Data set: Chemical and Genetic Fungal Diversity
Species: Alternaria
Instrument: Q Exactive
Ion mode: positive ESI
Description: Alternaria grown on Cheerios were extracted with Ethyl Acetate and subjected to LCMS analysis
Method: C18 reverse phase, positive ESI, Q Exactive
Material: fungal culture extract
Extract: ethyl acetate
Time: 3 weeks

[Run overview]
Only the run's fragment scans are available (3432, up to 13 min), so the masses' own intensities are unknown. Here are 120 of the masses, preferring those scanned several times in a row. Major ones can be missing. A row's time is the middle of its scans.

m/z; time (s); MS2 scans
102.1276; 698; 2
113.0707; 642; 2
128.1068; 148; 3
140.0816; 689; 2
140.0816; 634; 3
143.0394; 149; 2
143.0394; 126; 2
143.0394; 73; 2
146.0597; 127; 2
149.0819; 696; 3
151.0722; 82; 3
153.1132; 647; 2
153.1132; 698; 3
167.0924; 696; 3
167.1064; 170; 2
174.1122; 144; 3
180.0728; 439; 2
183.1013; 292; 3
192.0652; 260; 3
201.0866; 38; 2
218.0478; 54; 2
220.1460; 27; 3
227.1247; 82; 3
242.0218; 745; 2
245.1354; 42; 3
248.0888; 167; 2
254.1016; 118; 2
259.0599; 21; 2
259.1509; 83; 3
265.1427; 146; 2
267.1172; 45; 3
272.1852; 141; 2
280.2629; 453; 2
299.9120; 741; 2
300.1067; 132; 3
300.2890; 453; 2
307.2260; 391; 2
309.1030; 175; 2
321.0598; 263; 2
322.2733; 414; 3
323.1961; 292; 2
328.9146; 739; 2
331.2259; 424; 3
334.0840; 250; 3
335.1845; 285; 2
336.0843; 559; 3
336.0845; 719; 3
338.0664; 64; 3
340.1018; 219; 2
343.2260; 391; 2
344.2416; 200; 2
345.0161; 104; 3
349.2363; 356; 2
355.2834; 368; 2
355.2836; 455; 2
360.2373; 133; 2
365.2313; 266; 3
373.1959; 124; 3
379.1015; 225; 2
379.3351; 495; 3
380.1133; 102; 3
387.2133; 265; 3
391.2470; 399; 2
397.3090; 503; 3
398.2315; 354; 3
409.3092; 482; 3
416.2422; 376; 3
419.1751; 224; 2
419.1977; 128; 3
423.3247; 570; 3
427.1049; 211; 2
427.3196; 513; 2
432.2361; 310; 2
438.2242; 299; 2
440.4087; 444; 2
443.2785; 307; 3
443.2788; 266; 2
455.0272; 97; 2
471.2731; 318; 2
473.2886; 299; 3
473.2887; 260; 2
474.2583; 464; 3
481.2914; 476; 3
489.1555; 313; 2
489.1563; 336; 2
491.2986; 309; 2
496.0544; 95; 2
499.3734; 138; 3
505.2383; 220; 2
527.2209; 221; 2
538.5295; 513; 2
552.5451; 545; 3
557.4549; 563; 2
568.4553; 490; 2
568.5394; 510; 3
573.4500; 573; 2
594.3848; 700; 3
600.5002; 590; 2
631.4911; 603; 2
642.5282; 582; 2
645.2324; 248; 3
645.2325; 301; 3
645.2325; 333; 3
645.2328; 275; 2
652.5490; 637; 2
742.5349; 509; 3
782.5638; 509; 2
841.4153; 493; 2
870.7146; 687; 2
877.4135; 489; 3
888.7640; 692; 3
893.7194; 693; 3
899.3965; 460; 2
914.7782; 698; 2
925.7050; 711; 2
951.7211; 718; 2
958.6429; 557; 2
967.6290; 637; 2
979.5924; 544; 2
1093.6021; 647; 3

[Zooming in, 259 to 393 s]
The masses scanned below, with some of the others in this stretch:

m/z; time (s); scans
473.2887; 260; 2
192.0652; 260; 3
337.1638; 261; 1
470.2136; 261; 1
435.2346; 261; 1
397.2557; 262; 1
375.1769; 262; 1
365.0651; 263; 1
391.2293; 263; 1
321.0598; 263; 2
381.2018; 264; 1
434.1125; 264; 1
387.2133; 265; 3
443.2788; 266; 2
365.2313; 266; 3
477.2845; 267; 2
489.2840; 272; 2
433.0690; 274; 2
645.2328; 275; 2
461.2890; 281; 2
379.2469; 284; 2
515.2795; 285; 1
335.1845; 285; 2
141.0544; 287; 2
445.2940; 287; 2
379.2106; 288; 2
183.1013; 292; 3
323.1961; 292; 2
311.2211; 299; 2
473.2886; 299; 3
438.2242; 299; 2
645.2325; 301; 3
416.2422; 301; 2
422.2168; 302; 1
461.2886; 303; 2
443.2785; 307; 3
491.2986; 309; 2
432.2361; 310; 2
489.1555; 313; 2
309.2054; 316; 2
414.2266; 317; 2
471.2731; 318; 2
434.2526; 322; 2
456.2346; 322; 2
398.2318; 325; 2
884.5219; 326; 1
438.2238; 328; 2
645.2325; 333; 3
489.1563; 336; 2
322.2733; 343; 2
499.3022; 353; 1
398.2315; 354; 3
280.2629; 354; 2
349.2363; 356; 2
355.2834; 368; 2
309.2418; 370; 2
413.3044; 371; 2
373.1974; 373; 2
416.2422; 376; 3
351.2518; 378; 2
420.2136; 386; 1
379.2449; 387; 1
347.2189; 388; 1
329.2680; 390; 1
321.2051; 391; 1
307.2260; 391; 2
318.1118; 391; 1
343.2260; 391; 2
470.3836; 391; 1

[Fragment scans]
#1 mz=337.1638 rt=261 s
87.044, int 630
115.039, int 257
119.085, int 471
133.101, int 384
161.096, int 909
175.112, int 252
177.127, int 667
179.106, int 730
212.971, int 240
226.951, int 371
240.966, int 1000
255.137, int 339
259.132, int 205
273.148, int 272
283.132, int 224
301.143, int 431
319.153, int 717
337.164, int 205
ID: Ion C18H25O6+, likely [M+H]+ of C18H24O6; structure open.
Candidates for C18H24O6 [M+H]+, with the chance of each: 0.05 Dihydrotetrodecamycin, CC1OC(=O)C2=C1OC1C(O)C3(O)CCCCC3C(C)(C2=O)C1C; 0.03 CC(CCC(=O)O)C1=CCC2(C)OC3=C(CC12)C(=O)C(O)CC3O (in silico); 0.92 not listed
Peak formulas, by exact mass: m/z 87.044 C4H7O2+; m/z 115.039 C5H7O3+; m/z 119.085 C9H11+; m/z 133.101 C10H13+; m/z 161.096 C11H13O+ (loss of C7H12O5); m/z 175.112 C12H15O+ (loss of C6H10O5); m/z 177.127 C12H17O+ (loss of C6H8O5); m/z 179.106 C11H15O2+ (loss of C7H10O4); m/z 255.137 C17H19O2+; m/z 259.132 C16H19O3+ (loss of C2H6O3); m/z 273.148 C17H21O3+ (loss of CH2O2 + H2O); m/z 283.132 C18H19O3+ (loss of 3 H2O); m/z 301.143 C18H21O4+ (loss of 2 H2O); m/z 319.153 C18H23O5+ (loss of H2O); m/z 337.164 C18H25O6+ (precursor)

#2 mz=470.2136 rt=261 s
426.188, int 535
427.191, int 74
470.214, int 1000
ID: Ion C24H33NNaO7+, likely [M+Na]+ of C24H33NO7; structure open.
Peak formulas, by exact mass: m/z 426.188 C22H29NNaO6+ (loss of C2H4O); m/z 470.214 C24H33NNaO7+ (precursor)

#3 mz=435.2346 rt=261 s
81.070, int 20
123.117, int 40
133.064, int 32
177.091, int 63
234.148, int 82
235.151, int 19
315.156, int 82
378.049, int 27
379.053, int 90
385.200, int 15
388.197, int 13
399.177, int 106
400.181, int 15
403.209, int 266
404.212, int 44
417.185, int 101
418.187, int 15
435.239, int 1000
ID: Neutral losses: CH4O to 403.209. Low-mass fragments fit 123.117 C9H15+, 81.070 C6H9+.

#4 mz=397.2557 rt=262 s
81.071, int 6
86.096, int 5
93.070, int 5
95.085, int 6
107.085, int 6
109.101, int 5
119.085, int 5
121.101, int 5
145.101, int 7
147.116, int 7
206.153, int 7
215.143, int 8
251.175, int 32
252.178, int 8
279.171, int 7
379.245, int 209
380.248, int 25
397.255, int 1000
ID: Ion C20H38NaO6+, likely [M+Na]+ of C20H38O6; structure open. Likely class: Prenol lipids.
Peak formulas, by exact mass: m/z 379.245 C20H36NaO5+ (loss of H2O); m/z 397.255 C20H38NaO6+ (precursor)

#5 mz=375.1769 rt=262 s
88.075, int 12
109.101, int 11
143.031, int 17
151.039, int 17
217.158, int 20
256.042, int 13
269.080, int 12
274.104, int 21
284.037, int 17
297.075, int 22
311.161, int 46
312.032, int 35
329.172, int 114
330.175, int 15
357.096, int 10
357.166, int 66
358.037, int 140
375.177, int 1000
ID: Ion formula probably C19H28NaO6+.
Peak formulas, by exact mass: m/z 109.101 C8H13+; m/z 143.031 C4H8NaO4+; m/z 151.039 C8H7O3+; m/z 217.158 C15H21O+ (loss of C4H7NaO5); m/z 311.161 C18H24NaO3+ (loss of CH2O2 + H2O); m/z 329.172 C18H26NaO4+ (loss of CH2O2); m/z 357.166 C19H26NaO5+ (loss of H2O); m/z 375.177 C19H28NaO6+ (precursor)

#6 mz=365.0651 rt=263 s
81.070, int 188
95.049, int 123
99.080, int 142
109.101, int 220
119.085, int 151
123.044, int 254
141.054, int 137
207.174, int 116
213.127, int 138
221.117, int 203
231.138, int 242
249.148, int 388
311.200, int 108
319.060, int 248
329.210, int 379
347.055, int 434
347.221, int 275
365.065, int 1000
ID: Ion C20H13O7+, likely [M+H]+ of C20H12O7; structure open.

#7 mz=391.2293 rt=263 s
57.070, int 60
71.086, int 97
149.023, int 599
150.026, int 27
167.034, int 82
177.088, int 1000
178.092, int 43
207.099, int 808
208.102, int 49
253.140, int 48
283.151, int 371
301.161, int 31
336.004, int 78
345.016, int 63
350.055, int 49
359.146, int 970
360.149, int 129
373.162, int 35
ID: [M+H]+ of C15H30N6O6; probably Hexa(methoxymethyl)melamine, COCN(COC)c1nc(N(COC)COC)nc(N(COC)COC)n1 or a near isomer. Likely class: Organonitrogen compounds.
Candidates for C15H30N6O6 [M+H]+, with the chance of each: 0.43 Hexa(methoxymethyl)melamine, COCN(COC)c1nc(N(COC)COC)nc(N(COC)COC)n1; 0.57 not listed
Peak formulas, by exact mass: m/z 57.070 C4H9+; m/z 71.086 C5H11+; m/z 149.023 C8H5O3+; m/z 167.034 C8H7O4+; m/z 177.088 C7H9N6+; m/z 207.099 C8H11N6O+

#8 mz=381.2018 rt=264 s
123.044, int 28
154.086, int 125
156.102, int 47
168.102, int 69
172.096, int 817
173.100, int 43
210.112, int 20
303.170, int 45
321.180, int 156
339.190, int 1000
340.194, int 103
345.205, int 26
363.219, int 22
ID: Ion formula probably C19H29N2O6+.
Peak formulas, by exact mass: m/z 154.086 C8H12NO2+; m/z 156.102 C8H14NO2+; m/z 168.102 C9H14NO2+; m/z 172.096 C8H14NO3+; m/z 303.170 C17H23N2O3+ (loss of C2H6O3); m/z 321.180 C17H25N2O4+ (loss of C2H4O2); m/z 339.190 C17H27N2O5+ (loss of C2H2O)

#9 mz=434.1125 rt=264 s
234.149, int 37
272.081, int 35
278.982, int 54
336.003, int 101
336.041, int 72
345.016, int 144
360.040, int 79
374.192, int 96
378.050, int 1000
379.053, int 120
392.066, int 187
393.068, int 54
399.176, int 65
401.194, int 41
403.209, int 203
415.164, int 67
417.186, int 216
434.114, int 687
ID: Neutral losses: C3H6 to 392.066, C4H8 to 378.050.

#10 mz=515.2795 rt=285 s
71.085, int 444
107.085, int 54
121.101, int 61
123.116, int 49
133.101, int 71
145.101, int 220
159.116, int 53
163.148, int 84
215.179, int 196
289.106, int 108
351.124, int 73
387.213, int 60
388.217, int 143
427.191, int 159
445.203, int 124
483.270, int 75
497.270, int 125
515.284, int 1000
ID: Neutral losses: H2O to 497.270. Low-mass fragments fit 163.148 C12H19+, 159.116 C12H15+, 145.101 C11H13+, 133.101 C10H13+, 123.116 C9H15+, 107.085 C8H11+, 71.085 C5H11+.

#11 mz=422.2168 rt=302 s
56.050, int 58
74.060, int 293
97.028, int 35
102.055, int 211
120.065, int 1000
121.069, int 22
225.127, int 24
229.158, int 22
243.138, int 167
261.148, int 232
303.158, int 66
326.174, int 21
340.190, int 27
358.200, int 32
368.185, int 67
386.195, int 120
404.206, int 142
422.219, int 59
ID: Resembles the [M+H]+ spectrum of 3-hydroxynonanoyl threonine (CCCCCCC(O)CC(=O)NC(C(=O)O)C(C)O, m/z 276.1805); the precursor differs by +C9H6O2. 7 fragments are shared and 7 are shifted. Likely C22H31NO7, observed as [M+H]+. The scaffold is a hypothesis.
Peak formulas, by exact mass: m/z 56.050 C3H6N+; m/z 74.060 C3H8NO+; m/z 102.055 C4H8NO2+; m/z 120.065 C4H10NO3+; m/z 243.138 C16H19O2+ (loss of C6H13NO5); m/z 358.200 C21H28NO4+ (loss of CH2O2 + H2O); m/z 386.195 C22H28NO5+ (loss of 2 H2O); m/z 404.206 C22H30NO6+ (loss of H2O); m/z 422.219 C22H32NO7+ (precursor)

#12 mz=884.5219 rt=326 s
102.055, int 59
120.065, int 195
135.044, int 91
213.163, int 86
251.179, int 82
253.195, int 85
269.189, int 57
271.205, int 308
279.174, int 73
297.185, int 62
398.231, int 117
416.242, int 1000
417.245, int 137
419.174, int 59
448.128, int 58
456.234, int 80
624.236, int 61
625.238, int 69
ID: Low-mass fragments fit 120.065 C4H10NO3+, 102.055 C4H8NO2+.

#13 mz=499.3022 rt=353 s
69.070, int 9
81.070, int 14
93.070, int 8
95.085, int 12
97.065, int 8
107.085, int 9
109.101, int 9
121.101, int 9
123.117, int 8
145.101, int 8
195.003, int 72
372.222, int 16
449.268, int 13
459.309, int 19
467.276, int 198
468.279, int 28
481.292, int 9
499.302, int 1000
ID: Ion C28H44NaO6+, likely [M+Na]+ of C28H44O6; structure open.
Peak formulas, by exact mass: m/z 69.070 C5H9+; m/z 81.070 C6H9+; m/z 95.085 C7H11+; m/z 107.085 C8H11+; m/z 109.101 C8H13+; m/z 123.117 C9H15+; m/z 145.101 C11H13+; m/z 459.309 C28H43O5+ (loss of HNaO); m/z 467.276 C27H40NaO5+ (loss of CH4O); m/z 481.292 C28H42NaO5+ (loss of H2O); m/z 499.302 C28H44NaO6+ (precursor)

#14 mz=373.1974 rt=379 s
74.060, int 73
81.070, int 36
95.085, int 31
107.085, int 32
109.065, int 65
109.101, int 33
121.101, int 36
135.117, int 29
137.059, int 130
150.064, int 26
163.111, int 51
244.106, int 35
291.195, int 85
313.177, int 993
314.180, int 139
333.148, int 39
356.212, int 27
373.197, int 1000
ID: Ion C20H30NaO5+, likely [M+Na]+ of C20H30O5; structure open.
Peak formulas, by exact mass: m/z 109.065 C7H9O+; m/z 137.059 C8H9O2+; m/z 163.111 C11H15O+; m/z 291.195 C18H27O3+ (loss of C2H3NaO2); m/z 313.177 C18H26NaO3+ (loss of C2H4O2); m/z 373.197 C20H30NaO5+ (precursor)

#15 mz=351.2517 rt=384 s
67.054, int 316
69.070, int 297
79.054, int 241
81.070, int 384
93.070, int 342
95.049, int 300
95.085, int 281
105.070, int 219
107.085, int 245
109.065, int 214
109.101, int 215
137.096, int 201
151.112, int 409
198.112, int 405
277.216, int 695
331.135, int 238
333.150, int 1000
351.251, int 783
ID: Ion C21H35O4+, likely [M+H]+ of C21H34O4; structure open.
Peak formulas, by exact mass: m/z 67.054 C5H7+; m/z 69.070 C5H9+; m/z 79.054 C6H7+; m/z 81.070 C6H9+; m/z 93.070 C7H9+; m/z 95.049 C6H7O+; m/z 95.085 C7H11+; m/z 105.070 C8H9+; m/z 107.085 C8H11+; m/z 109.065 C7H9O+; m/z 109.101 C8H13+; m/z 137.096 C9H13O+; m/z 151.112 C10H15O+; m/z 277.216 C18H29O2+ (loss of C3H6O2); m/z 351.251 C21H35O4+ (precursor)

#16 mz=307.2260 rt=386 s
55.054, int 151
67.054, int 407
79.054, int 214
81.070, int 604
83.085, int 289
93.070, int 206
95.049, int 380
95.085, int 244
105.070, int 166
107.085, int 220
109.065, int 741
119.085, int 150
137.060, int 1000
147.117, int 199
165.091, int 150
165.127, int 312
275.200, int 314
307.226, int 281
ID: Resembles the [M+H-H2O]+ spectrum of FA 18:3;O (m/z 277.2162); the precursor differs by +CH2O. 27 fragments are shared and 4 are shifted. That gives C19H31O3+. The formula is firmer than the structure.
Peak formulas, by exact mass: m/z 55.054 C4H7+; m/z 67.054 C5H7+; m/z 79.054 C6H7+; m/z 81.070 C6H9+; m/z 83.085 C6H11+; m/z 93.070 C7H9+; m/z 95.049 C6H7O+; m/z 95.085 C7H11+; m/z 105.070 C8H9+; m/z 107.085 C8H11+; m/z 109.065 C7H9O+ (loss of C12H22O2); m/z 119.085 C9H11+ (loss of C10H20O3); m/z 137.060 C8H9O2+ (loss of C11H22O); m/z 147.117 C11H15+ (loss of C8H16O3); m/z 165.127 C11H17O+ (loss of C8H14O2); m/z 307.226 C19H31O3+ (precursor)

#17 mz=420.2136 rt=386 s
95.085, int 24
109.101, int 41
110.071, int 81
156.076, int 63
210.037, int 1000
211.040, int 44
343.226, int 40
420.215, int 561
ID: Ion formula probably C24H31NNaO4+. May be an in-source fragment. Some main peaks are unassigned, so the spectrum may be mixed.

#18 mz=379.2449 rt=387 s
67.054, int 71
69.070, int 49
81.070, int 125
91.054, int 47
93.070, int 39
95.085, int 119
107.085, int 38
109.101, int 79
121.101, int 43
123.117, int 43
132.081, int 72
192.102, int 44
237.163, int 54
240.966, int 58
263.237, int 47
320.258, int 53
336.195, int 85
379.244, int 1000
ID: Ion C20H36NaO5+, likely [M+Na]+ of C20H36O5; structure open. A better scan would help confirm this.
Peak formulas, by exact mass: m/z 67.054 C5H7+; m/z 69.070 C5H9+; m/z 81.070 C6H9+; m/z 91.054 C7H7+; m/z 93.070 C7H9+; m/z 95.085 C7H11+; m/z 107.085 C8H11+; m/z 109.101 C8H13+; m/z 123.117 C9H15+; m/z 237.163 C18H21+; m/z 263.237 C18H31O+ (loss of C2H5NaO4); m/z 379.244 C20H36NaO5+ (precursor)

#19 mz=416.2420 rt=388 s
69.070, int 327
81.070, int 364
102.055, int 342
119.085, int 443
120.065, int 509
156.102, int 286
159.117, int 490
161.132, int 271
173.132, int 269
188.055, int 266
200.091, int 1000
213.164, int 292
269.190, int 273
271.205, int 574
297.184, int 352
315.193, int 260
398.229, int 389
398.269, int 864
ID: Ion C24H34NO5+, likely [M+H]+ of C24H33NO5; structure open. A better scan would help confirm this.
Peak formulas, by exact mass: m/z 69.070 C5H9+; m/z 81.070 C6H9+; m/z 102.055 C4H8NO2+; m/z 119.085 C9H11+; m/z 120.065 C4H10NO3+; m/z 156.102 C8H14NO2+; m/z 159.117 C12H15+; m/z 161.132 C12H17+; m/z 173.132 C13H17+; m/z 188.055 C7H10NO5+; m/z 200.091 C9H14NO4+; m/z 213.164 C16H21+; m/z 269.190 C19H25O+ (loss of C5H9NO4); m/z 271.205 C19H27O+ (loss of C5H7NO4); m/z 297.184 C20H25O2+ (loss of C4H9NO3)

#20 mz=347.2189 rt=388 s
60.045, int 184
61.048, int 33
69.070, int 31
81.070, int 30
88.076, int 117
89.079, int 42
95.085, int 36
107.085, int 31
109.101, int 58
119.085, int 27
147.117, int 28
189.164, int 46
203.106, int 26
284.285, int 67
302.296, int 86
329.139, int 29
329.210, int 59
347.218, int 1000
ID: The ion is C19H32NaO4+. This ion alone may not settle the call.

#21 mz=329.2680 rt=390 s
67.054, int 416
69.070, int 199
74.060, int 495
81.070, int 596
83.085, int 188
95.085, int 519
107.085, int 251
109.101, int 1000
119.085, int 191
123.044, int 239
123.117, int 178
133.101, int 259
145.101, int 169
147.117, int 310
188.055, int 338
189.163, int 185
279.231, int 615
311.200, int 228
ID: A weak lead: FA 19:1;O2, C19H36O4, [M+H]+.
Peak formulas, by exact mass: m/z 67.054 C5H7+; m/z 69.070 C5H9+; m/z 81.070 C6H9+; m/z 83.085 C6H11+; m/z 95.085 C7H11+; m/z 107.085 C8H11+; m/z 109.101 C8H13+; m/z 119.085 C9H11+; m/z 123.044 C7H7O2+; m/z 123.117 C9H15+; m/z 133.101 C10H13+; m/z 145.101 C11H13+; m/z 147.117 C11H15+; m/z 279.231 C18H31O2+

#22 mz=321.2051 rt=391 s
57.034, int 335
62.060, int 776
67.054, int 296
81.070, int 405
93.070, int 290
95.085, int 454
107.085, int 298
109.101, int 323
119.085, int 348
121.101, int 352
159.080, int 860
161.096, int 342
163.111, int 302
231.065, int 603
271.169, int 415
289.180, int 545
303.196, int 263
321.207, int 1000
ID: A weak lead: FA 18:5;O2 methyl ester, C19H28O4, [M+H]+.
Peak formulas, by exact mass: m/z 57.034 C3H5O+; m/z 67.054 C5H7+; m/z 81.070 C6H9+; m/z 93.070 C7H9+; m/z 95.085 C7H11+; m/z 107.085 C8H11+; m/z 109.101 C8H13+; m/z 119.085 C9H11+; m/z 159.080 C11H11O+ (loss of C8H18O3); m/z 161.096 C11H13O+ (loss of C8H16O3); m/z 163.111 C11H15O+ (loss of C8H14O3); m/z 271.169 C18H23O2+; m/z 289.180 C18H25O3+ (loss of CH4O); m/z 303.196 C19H27O3+ (loss of H2O); m/z 321.207 C19H29O4+ (precursor)

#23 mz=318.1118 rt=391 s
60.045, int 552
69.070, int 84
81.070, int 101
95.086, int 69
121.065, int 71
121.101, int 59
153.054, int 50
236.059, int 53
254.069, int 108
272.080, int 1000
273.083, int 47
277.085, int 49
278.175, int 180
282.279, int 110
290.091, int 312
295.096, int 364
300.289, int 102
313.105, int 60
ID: Low-mass fragments fit 153.054 C8H9O3+, 121.065 C8H9O+, 95.086 C7H11+, 81.070 C6H9+, 69.070 C5H9+, 60.045 C2H6NO+.

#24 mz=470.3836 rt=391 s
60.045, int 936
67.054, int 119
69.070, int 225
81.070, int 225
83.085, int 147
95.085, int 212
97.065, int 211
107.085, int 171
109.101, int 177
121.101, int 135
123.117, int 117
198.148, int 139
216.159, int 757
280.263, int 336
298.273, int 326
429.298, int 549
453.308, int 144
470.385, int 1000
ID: A weak lead: Cer 27:2;O4, C27H51NO5, [M+H]+. A better scan would help confirm this.
Peak formulas, by exact mass: m/z 60.045 C2H6NO+; m/z 67.054 C5H7+; m/z 69.070 C5H9+; m/z 81.070 C6H9+; m/z 83.085 C6H11+; m/z 95.085 C7H11+; m/z 97.065 C6H9O+; m/z 107.085 C8H11+; m/z 109.101 C8H13+; m/z 123.117 C9H15+; m/z 198.148 C11H20NO2+; m/z 216.159 C11H22NO3+; m/z 280.263 C18H34NO+ (loss of C9H18O4); m/z 298.273 C18H36NO2+ (loss of C9H16O3); m/z 470.385 C27H52NO5+ (precursor)

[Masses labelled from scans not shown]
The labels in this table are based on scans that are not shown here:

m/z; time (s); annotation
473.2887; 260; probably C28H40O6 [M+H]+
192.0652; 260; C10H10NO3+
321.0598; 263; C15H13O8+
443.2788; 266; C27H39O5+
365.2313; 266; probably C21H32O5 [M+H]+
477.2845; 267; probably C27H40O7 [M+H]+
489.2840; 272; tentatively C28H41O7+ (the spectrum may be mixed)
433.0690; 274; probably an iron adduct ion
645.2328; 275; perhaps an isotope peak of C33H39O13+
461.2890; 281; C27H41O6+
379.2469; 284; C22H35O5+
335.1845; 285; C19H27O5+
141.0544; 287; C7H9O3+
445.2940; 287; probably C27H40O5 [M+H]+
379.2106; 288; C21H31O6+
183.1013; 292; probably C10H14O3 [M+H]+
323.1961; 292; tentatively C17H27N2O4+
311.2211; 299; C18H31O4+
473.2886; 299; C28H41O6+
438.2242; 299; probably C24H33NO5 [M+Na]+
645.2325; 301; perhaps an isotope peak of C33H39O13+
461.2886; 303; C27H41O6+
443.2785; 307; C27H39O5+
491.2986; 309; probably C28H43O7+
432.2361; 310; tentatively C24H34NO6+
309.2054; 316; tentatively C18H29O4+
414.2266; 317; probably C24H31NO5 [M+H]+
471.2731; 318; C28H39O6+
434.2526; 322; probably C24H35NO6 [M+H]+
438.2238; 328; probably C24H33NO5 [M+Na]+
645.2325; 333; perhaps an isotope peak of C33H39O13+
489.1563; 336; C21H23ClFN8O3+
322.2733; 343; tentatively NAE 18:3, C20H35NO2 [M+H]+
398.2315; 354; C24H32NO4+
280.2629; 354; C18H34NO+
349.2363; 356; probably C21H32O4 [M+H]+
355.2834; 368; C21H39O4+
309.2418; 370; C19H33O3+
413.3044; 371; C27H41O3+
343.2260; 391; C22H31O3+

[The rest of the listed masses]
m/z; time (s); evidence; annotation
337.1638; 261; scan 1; probably C18H24O6 [M+H]+
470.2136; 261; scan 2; probably C24H33NO7 [M+Na]+
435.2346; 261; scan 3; not assigned
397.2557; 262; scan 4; probably C20H38O6 [M+Na]+
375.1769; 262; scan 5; tentatively C19H28NaO6+
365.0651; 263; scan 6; probably C20H12O7 [M+H]+
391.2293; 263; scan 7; likely Hexa(methoxymethyl)melamine or an isomer, C15H30N6O6 [M+H]+, usually a lab contaminant
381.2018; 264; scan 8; tentatively C19H29N2O6+
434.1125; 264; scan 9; not assigned
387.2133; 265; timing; probably [M+Na]+ of the molecule that gives 365.2313 (C21H32O5)
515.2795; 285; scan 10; not assigned
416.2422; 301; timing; probably [M+H]+ of the molecule that gives 438.2242 (C24H33NO5)
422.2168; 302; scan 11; probably C22H31NO7 [M+H]+
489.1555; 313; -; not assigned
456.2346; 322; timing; probably [M+Na]+ of the molecule that gives 434.2526 (C24H35NO6)
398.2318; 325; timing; probably [M+H-2H2O]+ of the molecule that gives 434.2526 (C24H35NO6)
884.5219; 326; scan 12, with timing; probably [2M+NH4]+ of the molecule that gives 434.2526 (C24H35NO6)
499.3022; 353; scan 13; probably C28H44O6 [M+Na]+
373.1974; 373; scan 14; probably C20H30O5 [M+Na]+
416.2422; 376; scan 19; probably C24H33NO5 [M+H]+
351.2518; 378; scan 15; probably C21H34O4 [M+H]+
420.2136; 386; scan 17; tentatively C24H31NNaO4+ (the spectrum may be mixed)
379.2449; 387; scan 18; probably C20H36O5 [M+Na]+
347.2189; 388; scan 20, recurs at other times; probably C19H32NaO4+ (perhaps background, or a peak's tail)
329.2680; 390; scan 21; tentatively FA 19:1;O2, C19H36O4 [M+H]+
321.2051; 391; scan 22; tentatively FA 18:5;O2 methyl ester, C19H28O4 [M+H]+
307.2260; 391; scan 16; C19H31O3+
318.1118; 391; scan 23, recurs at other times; not assigned (perhaps background, or a peak's tail)
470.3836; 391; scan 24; tentatively Cer 27:2;O4, C27H51NO5 [M+H]+

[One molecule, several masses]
- At 266 s, 2 masses probably come from one molecule, C21H32O5: 365.2313 [M+H]+ and 387.2133 [M+Na]+.
- At 299 s, 2 masses probably come from one molecule, C24H33NO5: 438.2242 [M+Na]+ and 416.2422 [M+H]+.
- At 322 s, 4 masses probably come from one molecule, C24H35NO6: 434.2526 [M+H]+, 456.2346 [M+Na]+, 398.2318 [M+H-2H2O]+ and 884.5219 [2M+NH4]+.